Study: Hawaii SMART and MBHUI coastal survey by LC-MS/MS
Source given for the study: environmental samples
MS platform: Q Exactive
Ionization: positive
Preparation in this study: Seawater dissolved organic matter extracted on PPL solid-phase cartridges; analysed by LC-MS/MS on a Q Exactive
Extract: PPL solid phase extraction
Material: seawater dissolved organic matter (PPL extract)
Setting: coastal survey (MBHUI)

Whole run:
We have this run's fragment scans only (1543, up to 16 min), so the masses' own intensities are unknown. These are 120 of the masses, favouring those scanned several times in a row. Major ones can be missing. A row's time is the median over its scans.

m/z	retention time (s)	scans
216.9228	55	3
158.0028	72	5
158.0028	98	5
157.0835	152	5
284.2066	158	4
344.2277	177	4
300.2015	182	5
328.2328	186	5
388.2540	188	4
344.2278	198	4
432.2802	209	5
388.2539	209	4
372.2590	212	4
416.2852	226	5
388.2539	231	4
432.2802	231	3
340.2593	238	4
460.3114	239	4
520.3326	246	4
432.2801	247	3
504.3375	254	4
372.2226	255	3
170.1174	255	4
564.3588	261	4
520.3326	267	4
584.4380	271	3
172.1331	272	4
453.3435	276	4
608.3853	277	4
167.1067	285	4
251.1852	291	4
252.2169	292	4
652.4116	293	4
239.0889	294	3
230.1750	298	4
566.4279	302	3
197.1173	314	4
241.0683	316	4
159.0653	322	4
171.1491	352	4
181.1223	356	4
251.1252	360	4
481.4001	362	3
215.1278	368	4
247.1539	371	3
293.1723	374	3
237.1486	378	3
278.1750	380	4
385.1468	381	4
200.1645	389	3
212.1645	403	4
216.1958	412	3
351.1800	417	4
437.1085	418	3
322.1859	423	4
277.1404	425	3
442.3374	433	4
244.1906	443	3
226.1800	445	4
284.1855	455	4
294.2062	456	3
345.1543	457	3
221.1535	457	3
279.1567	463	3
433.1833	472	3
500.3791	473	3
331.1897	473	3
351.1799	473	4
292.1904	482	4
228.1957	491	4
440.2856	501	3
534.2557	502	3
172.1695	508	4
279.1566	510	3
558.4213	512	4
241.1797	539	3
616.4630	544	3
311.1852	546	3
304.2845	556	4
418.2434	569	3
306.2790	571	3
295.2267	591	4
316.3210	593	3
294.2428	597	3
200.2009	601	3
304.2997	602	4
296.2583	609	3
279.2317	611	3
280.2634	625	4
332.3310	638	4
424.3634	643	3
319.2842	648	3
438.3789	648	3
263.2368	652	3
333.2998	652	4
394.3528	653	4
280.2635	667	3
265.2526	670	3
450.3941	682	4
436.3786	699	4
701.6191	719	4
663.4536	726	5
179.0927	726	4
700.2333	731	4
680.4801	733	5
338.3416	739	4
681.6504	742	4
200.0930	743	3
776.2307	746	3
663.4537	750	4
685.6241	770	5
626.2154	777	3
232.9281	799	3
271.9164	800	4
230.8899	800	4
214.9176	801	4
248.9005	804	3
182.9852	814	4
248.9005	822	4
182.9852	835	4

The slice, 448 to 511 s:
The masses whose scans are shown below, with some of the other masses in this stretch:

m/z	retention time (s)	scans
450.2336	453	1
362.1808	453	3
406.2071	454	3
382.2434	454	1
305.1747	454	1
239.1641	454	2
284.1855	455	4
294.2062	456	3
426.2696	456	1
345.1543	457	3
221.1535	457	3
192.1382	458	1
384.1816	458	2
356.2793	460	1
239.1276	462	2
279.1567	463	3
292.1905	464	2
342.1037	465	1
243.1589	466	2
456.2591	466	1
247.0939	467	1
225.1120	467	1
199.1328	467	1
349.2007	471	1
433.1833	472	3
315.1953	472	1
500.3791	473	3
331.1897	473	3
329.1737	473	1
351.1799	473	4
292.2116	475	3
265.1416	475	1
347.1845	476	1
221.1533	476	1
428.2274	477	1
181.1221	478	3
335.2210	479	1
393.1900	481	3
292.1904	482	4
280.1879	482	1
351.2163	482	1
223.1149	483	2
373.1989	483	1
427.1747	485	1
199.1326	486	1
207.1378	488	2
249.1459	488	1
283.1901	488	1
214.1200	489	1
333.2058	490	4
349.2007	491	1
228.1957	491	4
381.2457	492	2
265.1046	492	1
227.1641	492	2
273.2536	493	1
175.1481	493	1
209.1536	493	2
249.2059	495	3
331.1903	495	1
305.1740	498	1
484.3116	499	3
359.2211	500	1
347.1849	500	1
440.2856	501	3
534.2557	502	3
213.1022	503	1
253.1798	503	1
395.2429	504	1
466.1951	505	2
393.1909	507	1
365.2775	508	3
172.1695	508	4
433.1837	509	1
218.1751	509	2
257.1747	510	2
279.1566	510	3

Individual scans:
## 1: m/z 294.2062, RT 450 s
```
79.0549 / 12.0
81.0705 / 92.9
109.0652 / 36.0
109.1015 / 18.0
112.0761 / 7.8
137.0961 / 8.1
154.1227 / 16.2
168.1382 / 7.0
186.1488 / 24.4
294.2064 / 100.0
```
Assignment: Ion formula C17H28NO3+; adduct and structure open.
Assigned peaks:
- 79.0549: C6H7+
- 81.0705: C6H9+
- 109.0652: C7H9O+ (loss of C10H19NO2)
- 109.1015: C8H13+ (loss of C9H15NO3)
- 112.0761: C6H10NO+ (loss of C11H18O2)
- 137.0961: C9H13O+ (loss of C8H15NO2)
- 154.1227: C9H16NO+ (loss of C8H12O2)
- 168.1382: C10H18NO+ (loss of C7H10O2)
- 186.1488: C10H20NO2+ (loss of C7H8O)
- 294.2064: C17H28NO3+ precursor

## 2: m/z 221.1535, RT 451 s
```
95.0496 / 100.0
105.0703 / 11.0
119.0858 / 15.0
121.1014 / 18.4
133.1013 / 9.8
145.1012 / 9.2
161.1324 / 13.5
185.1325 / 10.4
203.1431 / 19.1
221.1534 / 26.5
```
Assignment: Ion formula C14H21O2+; adduct and structure open.
Assigned peaks:
- 95.0496: C6H7O+ (loss of C8H14O)
- 105.0703: C8H9+ (loss of C6H12O2)
- 119.0858: C9H11+ (loss of C5H10O2)
- 133.1013: C10H13+ (loss of C4H8O2)
- 145.1012: C11H13+ (loss of C3H8O2)
- 161.1324: C12H17+ (loss of C2H4O2)
- 185.1325: C14H17+ (loss of 2 H2O)
- 203.1431: C14H19O+ (loss of H2O)
- 221.1534: C14H21O2+ precursor

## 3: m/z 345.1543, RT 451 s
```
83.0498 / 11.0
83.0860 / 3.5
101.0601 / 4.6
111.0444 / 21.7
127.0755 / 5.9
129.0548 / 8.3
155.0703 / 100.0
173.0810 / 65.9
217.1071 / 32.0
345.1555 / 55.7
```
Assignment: Ion formula C16H25O8+; adduct and structure open.
Assigned peaks:
- 83.0498: C5H7O+
- 101.0601: C5H9O2+
- 111.0444: C6H7O2+
- 127.0755: C7H11O2+
- 129.0548: C6H9O3+
- 155.0703: C8H11O3+ (loss of C8H14O5)
- 173.0810: C8H13O4+ (loss of C8H12O4)
- 217.1071: C10H17O5+ (loss of C6H8O3)
- 345.1555: C16H25O8+ precursor

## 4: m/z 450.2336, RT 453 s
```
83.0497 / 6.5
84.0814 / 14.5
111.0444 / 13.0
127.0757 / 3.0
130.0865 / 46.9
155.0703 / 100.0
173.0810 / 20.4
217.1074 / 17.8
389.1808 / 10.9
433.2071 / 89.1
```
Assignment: Ion formula C20H36NO10+; adduct and structure open.
Assigned peaks:
- 83.0497: C5H7O+
- 111.0444: C6H7O2+
- 155.0703: C8H11O3+
- 173.0810: C8H13O4+
- 217.1074: C10H17O5+
- 389.1808: C18H29O9+ (loss of C2H7NO)
- 433.2071: C20H33O10+ (loss of NH3)

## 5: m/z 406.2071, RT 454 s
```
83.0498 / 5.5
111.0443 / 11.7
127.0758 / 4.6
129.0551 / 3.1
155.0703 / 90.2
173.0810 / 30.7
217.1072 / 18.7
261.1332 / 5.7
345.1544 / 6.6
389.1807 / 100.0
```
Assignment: Ion formula C18H32NO9+; adduct and structure open.
Assigned peaks:
- 83.0498: C5H7O+
- 111.0443: C6H7O2+
- 127.0758: C7H11O2+
- 155.0703: C8H11O3+
- 173.0810: C8H13O4+
- 217.1072: C10H17O5+ (loss of C8H15NO4)

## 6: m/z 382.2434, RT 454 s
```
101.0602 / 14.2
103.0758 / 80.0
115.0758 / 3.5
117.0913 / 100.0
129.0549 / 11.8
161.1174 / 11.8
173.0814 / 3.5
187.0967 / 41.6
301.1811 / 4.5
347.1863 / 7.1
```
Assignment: Likely formula C17H32O8 ([M+NH4]+, ion C17H36NO8+).
Assigned peaks:
- 101.0602: C5H9O2+
- 103.0758: C5H11O2+
- 117.0913: C6H13O2+
- 129.0549: C6H9O3+
- 161.1174: C8H17O3+
- 187.0967: C9H15O4+

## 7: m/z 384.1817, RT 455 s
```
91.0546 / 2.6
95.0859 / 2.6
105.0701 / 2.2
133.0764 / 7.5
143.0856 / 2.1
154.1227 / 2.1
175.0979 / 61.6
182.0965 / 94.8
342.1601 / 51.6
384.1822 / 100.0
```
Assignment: Likely formula C23H21N5O ([M+H]+, ion C23H22N5O+).
Assigned peaks:
- 133.0764: C8H9N2+
- 175.0979: C9H11N4+
- 182.0965: C13H12N+
- 384.1822: C23H22N5O+ precursor

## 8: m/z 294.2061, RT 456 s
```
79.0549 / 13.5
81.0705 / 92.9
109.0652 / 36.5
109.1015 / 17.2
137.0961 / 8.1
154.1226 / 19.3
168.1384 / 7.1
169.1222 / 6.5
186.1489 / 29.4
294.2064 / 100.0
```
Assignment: Ion formula C17H28NO3+; adduct and structure open.
Assigned peaks:
- 79.0549: C6H7+
- 81.0705: C6H9+
- 109.0652: C7H9O+ (loss of C10H19NO2)
- 109.1015: C8H13+ (loss of C9H15NO3)
- 137.0961: C9H13O+ (loss of C8H15NO2)
- 154.1226: C9H16NO+ (loss of C8H12O2)
- 168.1384: C10H18NO+ (loss of C7H10O2)
- 169.1222: C10H17O2+ (loss of C7H11NO)
- 186.1489: C10H20NO2+ (loss of C7H8O)
- 294.2064: C17H28NO3+ precursor

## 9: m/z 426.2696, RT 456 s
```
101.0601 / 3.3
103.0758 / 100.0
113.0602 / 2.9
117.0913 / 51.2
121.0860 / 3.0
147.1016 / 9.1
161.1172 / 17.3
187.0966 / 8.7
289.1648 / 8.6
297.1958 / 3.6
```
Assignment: Likely formula C19H36O9 ([M+NH4]+, ion C19H40NO9+).
Assigned peaks:
- 103.0758: C5H11O2+
- 117.0913: C6H13O2+
- 147.1016: C7H15O3+
- 161.1172: C8H17O3+
- 187.0966: C9H15O4+

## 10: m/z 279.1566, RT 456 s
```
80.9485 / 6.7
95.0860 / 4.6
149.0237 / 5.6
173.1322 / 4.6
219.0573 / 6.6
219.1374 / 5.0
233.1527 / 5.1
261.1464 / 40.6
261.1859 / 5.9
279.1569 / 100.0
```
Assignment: Likely formula C14H24O4 ([M+Na]+, ion C14H24NaO4+).
Assigned peaks:
- 95.0860: C7H11+ (loss of C7H13NaO4)
- 173.1322: C13H17+
- 233.1527: C13H22NaO2+ (loss of CH2O2)
- 261.1464: C14H22NaO3+ (loss of H2O)
- 279.1569: C14H24NaO4+ precursor

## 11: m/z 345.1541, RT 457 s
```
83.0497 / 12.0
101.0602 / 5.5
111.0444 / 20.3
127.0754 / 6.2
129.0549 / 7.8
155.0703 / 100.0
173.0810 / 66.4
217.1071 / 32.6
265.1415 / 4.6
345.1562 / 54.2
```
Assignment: Ion formula C16H25O8+; adduct and structure open.
Assigned peaks:
- 83.0497: C5H7O+
- 101.0602: C5H9O2+
- 111.0444: C6H7O2+
- 127.0754: C7H11O2+
- 129.0549: C6H9O3+
- 155.0703: C8H11O3+ (loss of C8H14O5)
- 173.0810: C8H13O4+ (loss of C8H12O4)
- 217.1071: C10H17O5+ (loss of C6H8O3)
- 345.1562: C16H25O8+ precursor

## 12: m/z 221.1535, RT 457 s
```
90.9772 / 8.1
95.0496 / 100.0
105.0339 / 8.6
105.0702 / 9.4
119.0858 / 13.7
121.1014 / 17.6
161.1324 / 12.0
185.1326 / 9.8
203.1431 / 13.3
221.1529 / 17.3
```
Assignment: Ion formula C14H21O2+; adduct and structure open.
Assigned peaks:
- 95.0496: C6H7O+ (loss of C8H14O)
- 105.0339: C7H5O+ (loss of C7H16O)
- 105.0702: C8H9+ (loss of C6H12O2)
- 119.0858: C9H11+ (loss of C5H10O2)
- 161.1324: C12H17+ (loss of C2H4O2)
- 185.1326: C14H17+ (loss of 2 H2O)
- 203.1431: C14H19O+ (loss of H2O)
- 221.1529: C14H21O2+ precursor

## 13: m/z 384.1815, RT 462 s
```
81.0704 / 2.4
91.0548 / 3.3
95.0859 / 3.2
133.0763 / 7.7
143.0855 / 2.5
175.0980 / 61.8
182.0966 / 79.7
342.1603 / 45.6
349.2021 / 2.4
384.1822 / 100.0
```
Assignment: Likely formula C23H21N5O ([M+H]+, ion C23H22N5O+).
Assigned peaks:
- 91.0548: C7H7+
- 133.0763: C8H9N2+
- 175.0980: C9H11N4+
- 182.0966: C13H12N+
- 342.1603: C22H20N3O+ (loss of CH2N2)
- 384.1822: C23H22N5O+ precursor

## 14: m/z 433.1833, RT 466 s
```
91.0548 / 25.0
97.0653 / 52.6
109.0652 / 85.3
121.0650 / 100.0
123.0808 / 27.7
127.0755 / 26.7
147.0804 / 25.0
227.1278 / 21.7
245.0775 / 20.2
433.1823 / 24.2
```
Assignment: Likely formula C21H30O8 ([M+Na]+, ion C21H30NaO8+).
Assigned peaks:
- 91.0548: C7H7+
- 97.0653: C6H9O+
- 109.0652: C7H9O+
- 121.0650: C8H9O+
- 123.0808: C8H11O+
- 127.0755: C7H11O2+
- 147.0804: C10H11O+
- 227.1278: C12H19O4+
- 433.1823: C21H30NaO8+ precursor

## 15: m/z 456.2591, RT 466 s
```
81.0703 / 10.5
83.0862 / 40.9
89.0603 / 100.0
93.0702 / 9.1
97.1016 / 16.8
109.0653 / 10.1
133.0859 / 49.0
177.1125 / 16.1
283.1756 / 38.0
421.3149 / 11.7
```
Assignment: Tentative composition C23H38NO8+.
Assigned peaks:
- 81.0703: C6H9+
- 83.0862: C6H11+
- 89.0603: C4H9O2+
- 93.0702: C7H9+
- 97.1016: C7H13+
- 109.0653: C7H9O+
- 133.0859: C6H13O3+
- 177.1125: C8H17O4+
- 283.1756: C12H27O7+ (loss of C11H11NO)

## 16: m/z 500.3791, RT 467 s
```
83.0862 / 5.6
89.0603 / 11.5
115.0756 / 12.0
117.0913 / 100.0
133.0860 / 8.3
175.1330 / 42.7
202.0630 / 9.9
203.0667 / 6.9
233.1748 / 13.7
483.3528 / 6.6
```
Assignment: [M+NH4]+ of C24H50O9, probably PPG (8), CC(O)COC(C)COC(C)COC(C)COC(C)COC(C)COC(C)COC(C)CO.
Ranked candidates for C24H50O9 [M+NH4]+:
- PPG (8), CC(O)COC(C)COC(C)COC(C)COC(C)COC(C)COC(C)COC(C)CO: 74%
- OCCCOCCCOCCCOCCCOCCCOCCCOCCCOCCCO: 5%
- CC(O)COC(C)COC(C)COC(C)COCC(C)OCC(C)OCC(C)OCC(C)O: 4%
- something else: 17%
Assigned peaks:
- 83.0862: C6H11+
- 89.0603: C4H9O2+ (piece *COC(C)CO)
- 115.0756: C6H11O2+
- 117.0913: C6H13O2+
- 133.0860: C6H13O3+
- 175.1330: C9H19O3+
- 233.1748: C12H25O4+

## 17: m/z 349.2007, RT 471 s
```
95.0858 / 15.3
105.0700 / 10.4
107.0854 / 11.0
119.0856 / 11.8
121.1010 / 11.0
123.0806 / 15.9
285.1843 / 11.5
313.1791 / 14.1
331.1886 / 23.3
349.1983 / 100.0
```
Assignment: Fragments with one fitting formula: 123.0806 C8H11O+, 119.0856 C9H11+, 107.0854 C8H11+, 105.0700 C8H9+, 95.0858 C7H11+. No confident formula. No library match.

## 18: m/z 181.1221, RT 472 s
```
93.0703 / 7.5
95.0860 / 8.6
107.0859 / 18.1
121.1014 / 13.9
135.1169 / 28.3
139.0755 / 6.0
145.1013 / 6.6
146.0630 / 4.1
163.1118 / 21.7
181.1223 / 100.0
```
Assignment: [M+H]+ of C11H16O2, probably Dihydroactinidiolide, CC1(C)CCCC2(C)OC(=O)C=C12.
Ranked candidates for C11H16O2 [M+H]+:
- Dihydroactinidiolide, CC1(C)CCCC2(C)OC(=O)C=C12: 83%
- something else: 17%
Assigned peaks:
- 93.0703: C7H9+ (loss of C4H8O2)
- 95.0860: C7H11+ (loss of C4H6O2)
- 107.0859: C8H11+ (loss of C3H6O2)
- 135.1169: C10H15+ (loss of CH2O2)
- 139.0755: C8H11O2+ (loss of C3H6)
- 145.1013: C11H13+ (loss of 2 H2O)
- 163.1118: C11H15O+ (loss of H2O)
- 181.1223: C11H17O2+ precursor

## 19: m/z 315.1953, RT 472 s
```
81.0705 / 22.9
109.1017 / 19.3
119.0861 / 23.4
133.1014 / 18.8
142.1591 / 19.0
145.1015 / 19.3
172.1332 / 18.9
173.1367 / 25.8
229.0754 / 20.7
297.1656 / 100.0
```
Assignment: Ion formula C20H27O3+; adduct and structure open.
Assigned peaks:
- 81.0705: C6H9+
- 109.1017: C8H13+
- 119.0861: C9H11+ (loss of C11H16O3)
- 133.1014: C10H13+ (loss of C10H14O3)
- 145.1015: C11H13+ (loss of C9H14O3)

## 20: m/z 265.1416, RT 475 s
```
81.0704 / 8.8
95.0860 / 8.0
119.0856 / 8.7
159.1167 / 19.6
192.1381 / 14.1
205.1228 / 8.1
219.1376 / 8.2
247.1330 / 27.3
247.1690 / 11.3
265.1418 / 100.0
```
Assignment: Precursor loses H2O to 247.1330, CH2O2 to 219.1376. Fragments with one fitting formula: 119.0856 C9H11+, 95.0860 C7H11+, 81.0704 C6H9+. No confident formula. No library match.

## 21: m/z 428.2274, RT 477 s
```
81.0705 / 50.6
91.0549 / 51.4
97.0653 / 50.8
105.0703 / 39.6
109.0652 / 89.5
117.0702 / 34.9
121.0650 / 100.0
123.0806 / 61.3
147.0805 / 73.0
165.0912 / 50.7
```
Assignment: Tentative composition C21H34NO8+.
Assigned peaks:
- 81.0705: C6H9+
- 91.0549: C7H7+
- 97.0653: C6H9O+
- 105.0703: C8H9+
- 109.0652: C7H9O+
- 117.0702: C9H9+
- 121.0650: C8H9O+
- 123.0806: C8H11O+
- 147.0805: C10H11O+
- 165.0912: C10H13O2+

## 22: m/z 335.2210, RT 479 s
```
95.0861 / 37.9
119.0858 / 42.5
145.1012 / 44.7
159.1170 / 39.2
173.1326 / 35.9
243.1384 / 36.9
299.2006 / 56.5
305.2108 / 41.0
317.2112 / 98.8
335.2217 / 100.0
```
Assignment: Ion formula C20H31O4+; adduct and structure open.
Assigned peaks:
- 95.0861: C7H11+
- 119.0858: C9H11+
- 145.1012: C11H13+ (loss of C9H18O4)
- 159.1170: C12H15+ (loss of C8H16O4)
- 173.1326: C13H17+ (loss of C7H14O4)
- 335.2217: C20H31O4+ precursor

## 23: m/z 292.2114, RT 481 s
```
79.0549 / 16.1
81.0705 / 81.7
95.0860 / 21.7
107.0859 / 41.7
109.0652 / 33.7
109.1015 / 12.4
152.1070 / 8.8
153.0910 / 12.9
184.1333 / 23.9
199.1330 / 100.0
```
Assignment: Tentative composition C14H30NO5+.
Assigned peaks:
- 79.0549: C6H7+
- 81.0705: C6H9+
- 95.0860: C7H11+
- 107.0859: C8H11+
- 109.0652: C7H9O+
- 109.1015: C8H13+
- 152.1070: C9H14NO+
- 153.0910: C9H13O2+
- 199.1330: C11H19O3+

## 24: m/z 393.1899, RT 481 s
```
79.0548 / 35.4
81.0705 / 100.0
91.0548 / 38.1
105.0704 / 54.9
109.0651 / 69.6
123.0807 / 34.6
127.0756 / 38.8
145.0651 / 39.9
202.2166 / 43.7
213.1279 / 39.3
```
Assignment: Likely formula C21H28O7 ([M+H]+, ion C21H29O7+).
Assigned peaks:
- 79.0548: C6H7+
- 81.0705: C6H9+
- 91.0548: C7H7+
- 105.0704: C8H9+
- 109.0651: C7H9O+
- 123.0807: C8H11O+
- 127.0756: C7H11O2+
- 145.0651: C10H9O+
- 213.1279: C15H17O+ (loss of C6H12O6)

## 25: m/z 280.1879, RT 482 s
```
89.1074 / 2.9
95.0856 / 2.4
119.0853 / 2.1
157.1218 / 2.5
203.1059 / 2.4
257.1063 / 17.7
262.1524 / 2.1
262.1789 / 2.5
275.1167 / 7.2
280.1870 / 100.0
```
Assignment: Precursor loses H2O to 262.1789. Fragments with one fitting formula: 95.0856 C7H11+, 89.1074 C4H13N2+. No confident formula. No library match.

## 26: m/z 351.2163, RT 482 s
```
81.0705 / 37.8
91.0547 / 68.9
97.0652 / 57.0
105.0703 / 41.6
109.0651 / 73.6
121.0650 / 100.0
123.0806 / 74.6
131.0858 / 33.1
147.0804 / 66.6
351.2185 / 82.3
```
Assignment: Likely formula C20H30O5 ([M+H]+, ion C20H31O5+).
Ranked candidates for C20H30O5 [M+H]+:
- prostaglandin H3, CCC=CCC(O)C=CC1C2CC(OO2)C1CC=CCCCC(=O)O: 5%
- TXA3, CCC=CCC(O)C=CC1OC2CC(O2)C1CC=CCCCC(=O)O: 4%
- something else: 91%
Assigned peaks:
- 81.0705: C6H9+
- 91.0547: C7H7+
- 97.0652: C6H9O+
- 105.0703: C8H9+
- 109.0651: C7H9O+
- 121.0650: C8H9O+
- 123.0806: C8H11O+
- 131.0858: C10H11+
- 147.0804: C10H11O+
- 351.2185: C20H31O5+ precursor

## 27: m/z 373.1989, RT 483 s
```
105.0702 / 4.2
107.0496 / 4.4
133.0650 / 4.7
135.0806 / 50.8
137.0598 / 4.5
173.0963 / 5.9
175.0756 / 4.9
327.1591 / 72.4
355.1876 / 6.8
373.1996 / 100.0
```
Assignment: Appears at about the same time as scan 26, and the two masses fit one molecule, C20H30O5, as [M+H]+ there and [M+Na]+ here. That would make the ion C20H30NaO5+.

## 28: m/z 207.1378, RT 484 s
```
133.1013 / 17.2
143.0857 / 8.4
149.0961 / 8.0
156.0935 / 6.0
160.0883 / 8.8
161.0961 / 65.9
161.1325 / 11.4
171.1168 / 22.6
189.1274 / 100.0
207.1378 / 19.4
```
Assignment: Likely formula C13H18O2 ([M+H]+, ion C13H19O2+).
Assigned peaks:
- 133.1013: C10H13+ (loss of C3H6O2)
- 143.0857: C11H11+
- 149.0961: C10H13O+ (loss of C3H6O)
- 161.0961: C11H13O+ (loss of C2H6O)
- 161.1325: C12H17+ (loss of CH2O2)
- 171.1168: C13H15+ (loss of 2 H2O)
- 189.1274: C13H17O+ (loss of H2O)
- 207.1378: C13H19O2+ precursor

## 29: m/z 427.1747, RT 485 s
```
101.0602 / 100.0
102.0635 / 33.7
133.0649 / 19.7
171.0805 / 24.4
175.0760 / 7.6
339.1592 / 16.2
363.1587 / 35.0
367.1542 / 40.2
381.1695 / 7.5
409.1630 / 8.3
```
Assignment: Likely formula C24H26O7 ([M+H]+, ion C24H27O7+).
Assigned peaks:
- 101.0602: C5H9O2+
- 133.0649: C9H9O+
- 171.0805: C12H11O+
- 175.0760: C11H11O2+
- 367.1542: C22H23O5+ (loss of C2H4O2)

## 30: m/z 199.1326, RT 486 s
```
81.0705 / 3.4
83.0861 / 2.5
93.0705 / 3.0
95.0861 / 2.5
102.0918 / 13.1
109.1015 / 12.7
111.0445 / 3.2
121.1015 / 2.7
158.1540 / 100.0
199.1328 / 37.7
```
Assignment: Ion formula C11H19O3+; adduct and structure open. A better scan would help confirm this. Some main peaks are unassigned, so the spectrum may be mixed.

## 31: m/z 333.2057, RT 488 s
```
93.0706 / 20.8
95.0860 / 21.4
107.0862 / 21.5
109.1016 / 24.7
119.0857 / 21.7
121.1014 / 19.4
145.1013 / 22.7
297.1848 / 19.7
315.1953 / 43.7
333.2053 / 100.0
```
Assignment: Ion formula C20H29O4+; adduct and structure open.
Assigned peaks:
- 93.0706: C7H9+
- 95.0860: C7H11+
- 107.0862: C8H11+
- 109.1016: C8H13+
- 119.0857: C9H11+
- 145.1013: C11H13+ (loss of C9H16O4)
- 333.2053: C20H29O4+ precursor

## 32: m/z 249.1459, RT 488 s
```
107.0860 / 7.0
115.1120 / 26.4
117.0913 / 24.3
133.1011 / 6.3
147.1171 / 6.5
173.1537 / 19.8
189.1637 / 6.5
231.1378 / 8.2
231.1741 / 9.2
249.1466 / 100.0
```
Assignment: Likely formula C13H22O3 ([M+Na]+, ion C13H22NaO3+). Another ion of the same compound would help confirm this.
Assigned peaks:
- 107.0860: C8H11+ (loss of C5H11NaO3)
- 115.1120: C7H15O+ (loss of C6H7NaO2)
- 117.0913: C6H13O2+ (loss of C7H9NaO)
- 133.1011: C10H13+
- 147.1171: C11H15+
- 173.1537: C10H21O2+ (loss of C3HNaO)
- 249.1466: C13H22NaO3+ precursor

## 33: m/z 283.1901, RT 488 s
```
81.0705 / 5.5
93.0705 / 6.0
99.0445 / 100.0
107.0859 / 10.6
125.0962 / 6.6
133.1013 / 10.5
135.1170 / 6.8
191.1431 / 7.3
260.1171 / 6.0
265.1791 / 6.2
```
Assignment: Likely formula C16H26O4 ([M+H]+, ion C16H27O4+).
Assigned peaks:
- 81.0705: C6H9+
- 93.0705: C7H9+ (loss of C9H18O4)
- 99.0445: C5H7O2+ (loss of C11H20O2)
- 107.0859: C8H11+ (loss of C8H16O4)
- 125.0962: C8H13O+ (loss of C8H14O3)
- 133.1013: C10H13+ (loss of C6H14O4)
- 135.1170: C10H15+ (loss of C6H12O4)
- 191.1431: C13H19O+ (loss of C3H8O3)

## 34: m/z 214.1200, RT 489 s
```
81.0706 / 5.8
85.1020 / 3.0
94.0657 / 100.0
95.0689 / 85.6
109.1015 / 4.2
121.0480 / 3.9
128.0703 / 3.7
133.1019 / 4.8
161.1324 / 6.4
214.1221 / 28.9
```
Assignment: Tentative composition C12H17NNaO+.
Ranked candidates for C12H17NO [M+Na]+:
- N-phenylhexanamide, CCCCCC(=O)Nc1ccccc1: 11%
- something else: 89%
Assigned peaks:
- 81.0706: C6H9+ (loss of C6H8NNaO)
- 94.0657: C6H8N+ (loss of C6H9NaO)
- 109.1015: C8H13+ (loss of C4H4NNaO)
- 133.1019: C10H13+ (loss of C2H4NNaO)
- 161.1324: C12H17+ (loss of NNaO)
- 214.1221: C12H17NNaO+ precursor

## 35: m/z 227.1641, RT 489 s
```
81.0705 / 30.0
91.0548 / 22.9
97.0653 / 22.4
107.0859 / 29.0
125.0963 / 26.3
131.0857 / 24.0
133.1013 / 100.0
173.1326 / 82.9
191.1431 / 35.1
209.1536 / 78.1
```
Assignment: Comes out with scan 32, and together they fit one molecule, C13H22O3, as [M+Na]+ there and [M+H]+ here. The ion is then C13H23O3+.
Assigned peaks:
- 81.0705: C6H9+ (loss of C7H14O3)
- 91.0548: C7H7+
- 97.0653: C6H9O+ (loss of C7H14O2)
- 107.0859: C8H11+ (loss of C5H12O3)
- 125.0963: C8H13O+ (loss of C5H10O2)
- 131.0857: C10H11+
- 133.1013: C10H13+
- 173.1326: C13H17+ (loss of 3 H2O)
- 191.1431: C13H19O+ (loss of 2 H2O)
- 209.1536: C13H21O2+ (loss of H2O)

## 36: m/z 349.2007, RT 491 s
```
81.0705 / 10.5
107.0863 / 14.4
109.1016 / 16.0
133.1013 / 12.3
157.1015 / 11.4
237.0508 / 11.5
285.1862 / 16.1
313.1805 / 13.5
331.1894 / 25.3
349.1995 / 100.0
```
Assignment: Precursor loses 2 H2O to 313.1805, CH2O2 + H2O to 285.1862. Fragments with one fitting formula: 157.1015 C12H13+, 133.1013 C10H13+, 109.1016 C8H13+, 107.0863 C8H11+, 81.0705 C6H9+. No confident formula. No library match.

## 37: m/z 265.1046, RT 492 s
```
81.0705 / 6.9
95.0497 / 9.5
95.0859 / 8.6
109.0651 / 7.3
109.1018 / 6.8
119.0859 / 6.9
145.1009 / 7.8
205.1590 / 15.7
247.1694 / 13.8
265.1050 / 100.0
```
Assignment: Tentative composition C12H18NaO5+.
Assigned peaks:
- 81.0705: C6H9+ (loss of C6H9NaO5)
- 95.0497: C6H7O+ (loss of C6H11NaO4)
- 95.0859: C7H11+ (loss of C5H7NaO5)
- 109.0651: C7H9O+ (loss of C5H9NaO4)
- 109.1018: C8H13+ (loss of C4H5NaO5)
- 119.0859: C9H11+ (loss of C3H7NaO5)
- 145.1009: C11H13+
- 265.1050: C12H18NaO5+ precursor

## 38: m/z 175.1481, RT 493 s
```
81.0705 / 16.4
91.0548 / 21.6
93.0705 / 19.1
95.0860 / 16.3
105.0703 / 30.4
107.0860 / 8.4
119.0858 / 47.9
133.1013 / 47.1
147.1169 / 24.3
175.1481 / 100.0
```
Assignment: Ion formula C13H19+; adduct and structure open. Possibly formed in the source.
Assigned peaks:
- 81.0705: C6H9+ (loss of C7H10)
- 91.0548: C7H7+ (loss of C6H12)
- 93.0705: C7H9+ (loss of C6H10)
- 95.0860: C7H11+ (loss of C6H8)
- 105.0703: C8H9+ (loss of C5H10)
- 107.0860: C8H11+ (loss of C5H8)
- 119.0858: C9H11+ (loss of C4H8)
- 133.1013: C10H13+ (loss of C3H6)
- 147.1169: C11H15+ (loss of C2H4)
- 175.1481: C13H19+ precursor

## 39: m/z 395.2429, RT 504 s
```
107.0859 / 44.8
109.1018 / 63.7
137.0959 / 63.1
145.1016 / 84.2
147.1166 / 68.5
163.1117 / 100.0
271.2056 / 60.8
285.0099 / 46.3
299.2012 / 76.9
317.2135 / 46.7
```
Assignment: Likely formula C22H34O6 ([M+H]+, ion C22H35O6+).
Assigned peaks:
- 107.0859: C8H11+
- 109.1018: C8H13+
- 137.0959: C9H13O+
- 145.1016: C11H13+
- 147.1166: C11H15+
- 163.1117: C11H15O+
- 299.2012: C20H27O2+

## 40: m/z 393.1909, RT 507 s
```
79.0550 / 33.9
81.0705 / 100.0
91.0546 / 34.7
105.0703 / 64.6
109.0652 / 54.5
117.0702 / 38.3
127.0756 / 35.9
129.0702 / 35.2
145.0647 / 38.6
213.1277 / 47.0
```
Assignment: Likely formula C21H28O7 ([M+H]+, ion C21H29O7+).
Assigned peaks:
- 79.0550: C6H7+
- 81.0705: C6H9+
- 91.0546: C7H7+
- 105.0703: C8H9+
- 109.0652: C7H9O+
- 117.0702: C9H9+
- 127.0756: C7H11O2+
- 129.0702: C10H9+
- 145.0647: C10H9O+
- 213.1277: C15H17O+ (loss of C6H12O6)

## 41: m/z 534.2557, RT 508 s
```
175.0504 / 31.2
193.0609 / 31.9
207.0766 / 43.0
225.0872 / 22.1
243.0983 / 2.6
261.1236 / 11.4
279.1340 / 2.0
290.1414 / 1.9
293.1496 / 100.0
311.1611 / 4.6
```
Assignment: Likely formula C25H32N4O8 ([M+NH4]+, ion C25H36N5O8+). Class: Benzene and substituted derivatives.
Ranked candidates for C25H32N4O8 [M+NH4]+:
- COC(=O)Nc1cc(NC(=O)OCC(C)(C)COC(=O)Nc2ccc(C)c(NC(=O)OC)c2)ccc1C (in silico): 12%
- COC(=O)Nc1ccc(C)c(NC(=O)OCC(C)(C)COC(=O)Nc2cc(NC(=O)OC)ccc2C)c1 (in silico): 6%
- something else: 82%
Assigned peaks:
- 175.0504: C9H7N2O2+
- 193.0609: C9H9N2O3+
- 207.0766: C10H11N2O3+
- 225.0872: C10H13N2O4+
- 261.1236: C14H17N2O3+
- 293.1496: C13H19N5O3+•
- 311.1611: C15H23N2O5+

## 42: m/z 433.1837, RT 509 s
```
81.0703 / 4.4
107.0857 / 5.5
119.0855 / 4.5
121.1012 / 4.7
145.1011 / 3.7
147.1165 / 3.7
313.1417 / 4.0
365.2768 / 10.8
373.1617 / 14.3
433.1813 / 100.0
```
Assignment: Fragments with one fitting formula: 119.0855 C9H11+, 107.0857 C8H11+, 81.0703 C6H9+. No confident formula. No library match.

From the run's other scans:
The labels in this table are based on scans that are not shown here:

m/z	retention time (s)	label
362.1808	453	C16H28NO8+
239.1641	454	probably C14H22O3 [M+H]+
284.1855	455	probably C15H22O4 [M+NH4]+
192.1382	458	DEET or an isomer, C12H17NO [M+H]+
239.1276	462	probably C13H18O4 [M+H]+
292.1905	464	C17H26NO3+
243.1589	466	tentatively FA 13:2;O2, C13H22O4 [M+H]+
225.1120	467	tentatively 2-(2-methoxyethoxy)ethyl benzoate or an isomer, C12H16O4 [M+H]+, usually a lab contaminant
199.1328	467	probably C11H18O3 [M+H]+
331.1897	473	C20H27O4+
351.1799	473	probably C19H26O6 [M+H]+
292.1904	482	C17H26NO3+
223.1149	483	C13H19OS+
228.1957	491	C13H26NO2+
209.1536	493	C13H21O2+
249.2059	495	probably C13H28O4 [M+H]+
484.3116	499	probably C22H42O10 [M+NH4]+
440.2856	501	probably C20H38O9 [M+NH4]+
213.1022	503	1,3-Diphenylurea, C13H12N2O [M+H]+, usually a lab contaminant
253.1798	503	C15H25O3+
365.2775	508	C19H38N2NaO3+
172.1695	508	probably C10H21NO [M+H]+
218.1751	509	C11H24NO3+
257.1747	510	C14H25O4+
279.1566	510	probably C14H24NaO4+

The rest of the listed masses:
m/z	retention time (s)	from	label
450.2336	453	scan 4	C20H36NO10+
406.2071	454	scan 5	C18H32NO9+
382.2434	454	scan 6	probably C17H32O8 [M+NH4]+
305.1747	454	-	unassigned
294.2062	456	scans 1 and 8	C17H28NO3+
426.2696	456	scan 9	probably C19H36O9 [M+NH4]+
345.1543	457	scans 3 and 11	C16H25O8+
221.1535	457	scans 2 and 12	C14H21O2+
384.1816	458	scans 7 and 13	probably C23H21N5O [M+H]+
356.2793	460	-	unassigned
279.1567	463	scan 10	probably C14H24O4 [M+Na]+
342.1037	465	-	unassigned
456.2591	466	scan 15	tentatively C23H38NO8+
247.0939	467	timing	probably [M+Na]+ of the molecule that gives 225.1120 (tentatively 2-(2-methoxyethoxy)ethyl benzoate or an isomer), usually a lab contaminant
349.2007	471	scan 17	unassigned
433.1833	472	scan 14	probably C21H30O8 [M+Na]+
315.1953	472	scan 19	C20H27O3+
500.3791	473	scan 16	likely PPG (8), C24H50O9 [M+NH4]+, usually a lab contaminant
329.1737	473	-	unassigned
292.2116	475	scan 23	tentatively C14H30NO5+
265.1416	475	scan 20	unassigned
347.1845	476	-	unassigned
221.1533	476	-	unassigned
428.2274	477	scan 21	tentatively C21H34NO8+
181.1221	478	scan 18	likely Dihydroactinidiolide, C11H16O2 [M+H]+
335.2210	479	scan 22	C20H31O4+
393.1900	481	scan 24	probably C21H28O7 [M+H]+
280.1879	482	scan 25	unassigned
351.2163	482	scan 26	probably C20H30O5 [M+H]+
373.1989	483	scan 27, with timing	probably [M+Na]+ of the molecule that gives 351.2163 (C20H30O5)
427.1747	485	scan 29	probably C24H26O7 [M+H]+
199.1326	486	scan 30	probably C11H19O3+ (the spectrum may be mixed)
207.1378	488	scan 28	probably C13H18O2 [M+H]+
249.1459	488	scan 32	probably C13H22O3 [M+Na]+
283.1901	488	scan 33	probably C16H26O4 [M+H]+
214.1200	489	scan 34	tentatively C12H17NNaO+
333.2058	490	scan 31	C20H29O4+
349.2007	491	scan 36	unassigned
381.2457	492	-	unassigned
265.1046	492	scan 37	tentatively C12H18NaO5+
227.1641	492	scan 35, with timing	probably [M+H]+ of the molecule that gives 249.1459 (C13H22O3)
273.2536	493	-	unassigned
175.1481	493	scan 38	C13H19+
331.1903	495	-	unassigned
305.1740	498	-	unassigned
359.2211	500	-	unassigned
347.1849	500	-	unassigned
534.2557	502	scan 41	probably C25H32N4O8 [M+NH4]+
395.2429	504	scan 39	probably C22H34O6 [M+H]+
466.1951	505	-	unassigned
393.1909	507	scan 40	probably C21H28O7 [M+H]+
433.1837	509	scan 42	unassigned

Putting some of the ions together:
- At 467 s, 2 masses probably come from one molecule, tentatively 2-(2-methoxyethoxy)ethyl benzoate or an isomer (C12H16O4), usually a lab contaminant: 225.1120 [M+H]+ and 247.0939 [M+Na]+.
- At 482 s, 2 masses probably come from one molecule, C20H30O5: 351.2163 [M+H]+ and 373.1989 [M+Na]+.
- At 488 s, 2 masses probably come from one molecule, C13H22O3: 249.1459 [M+Na]+ and 227.1641 [M+H]+.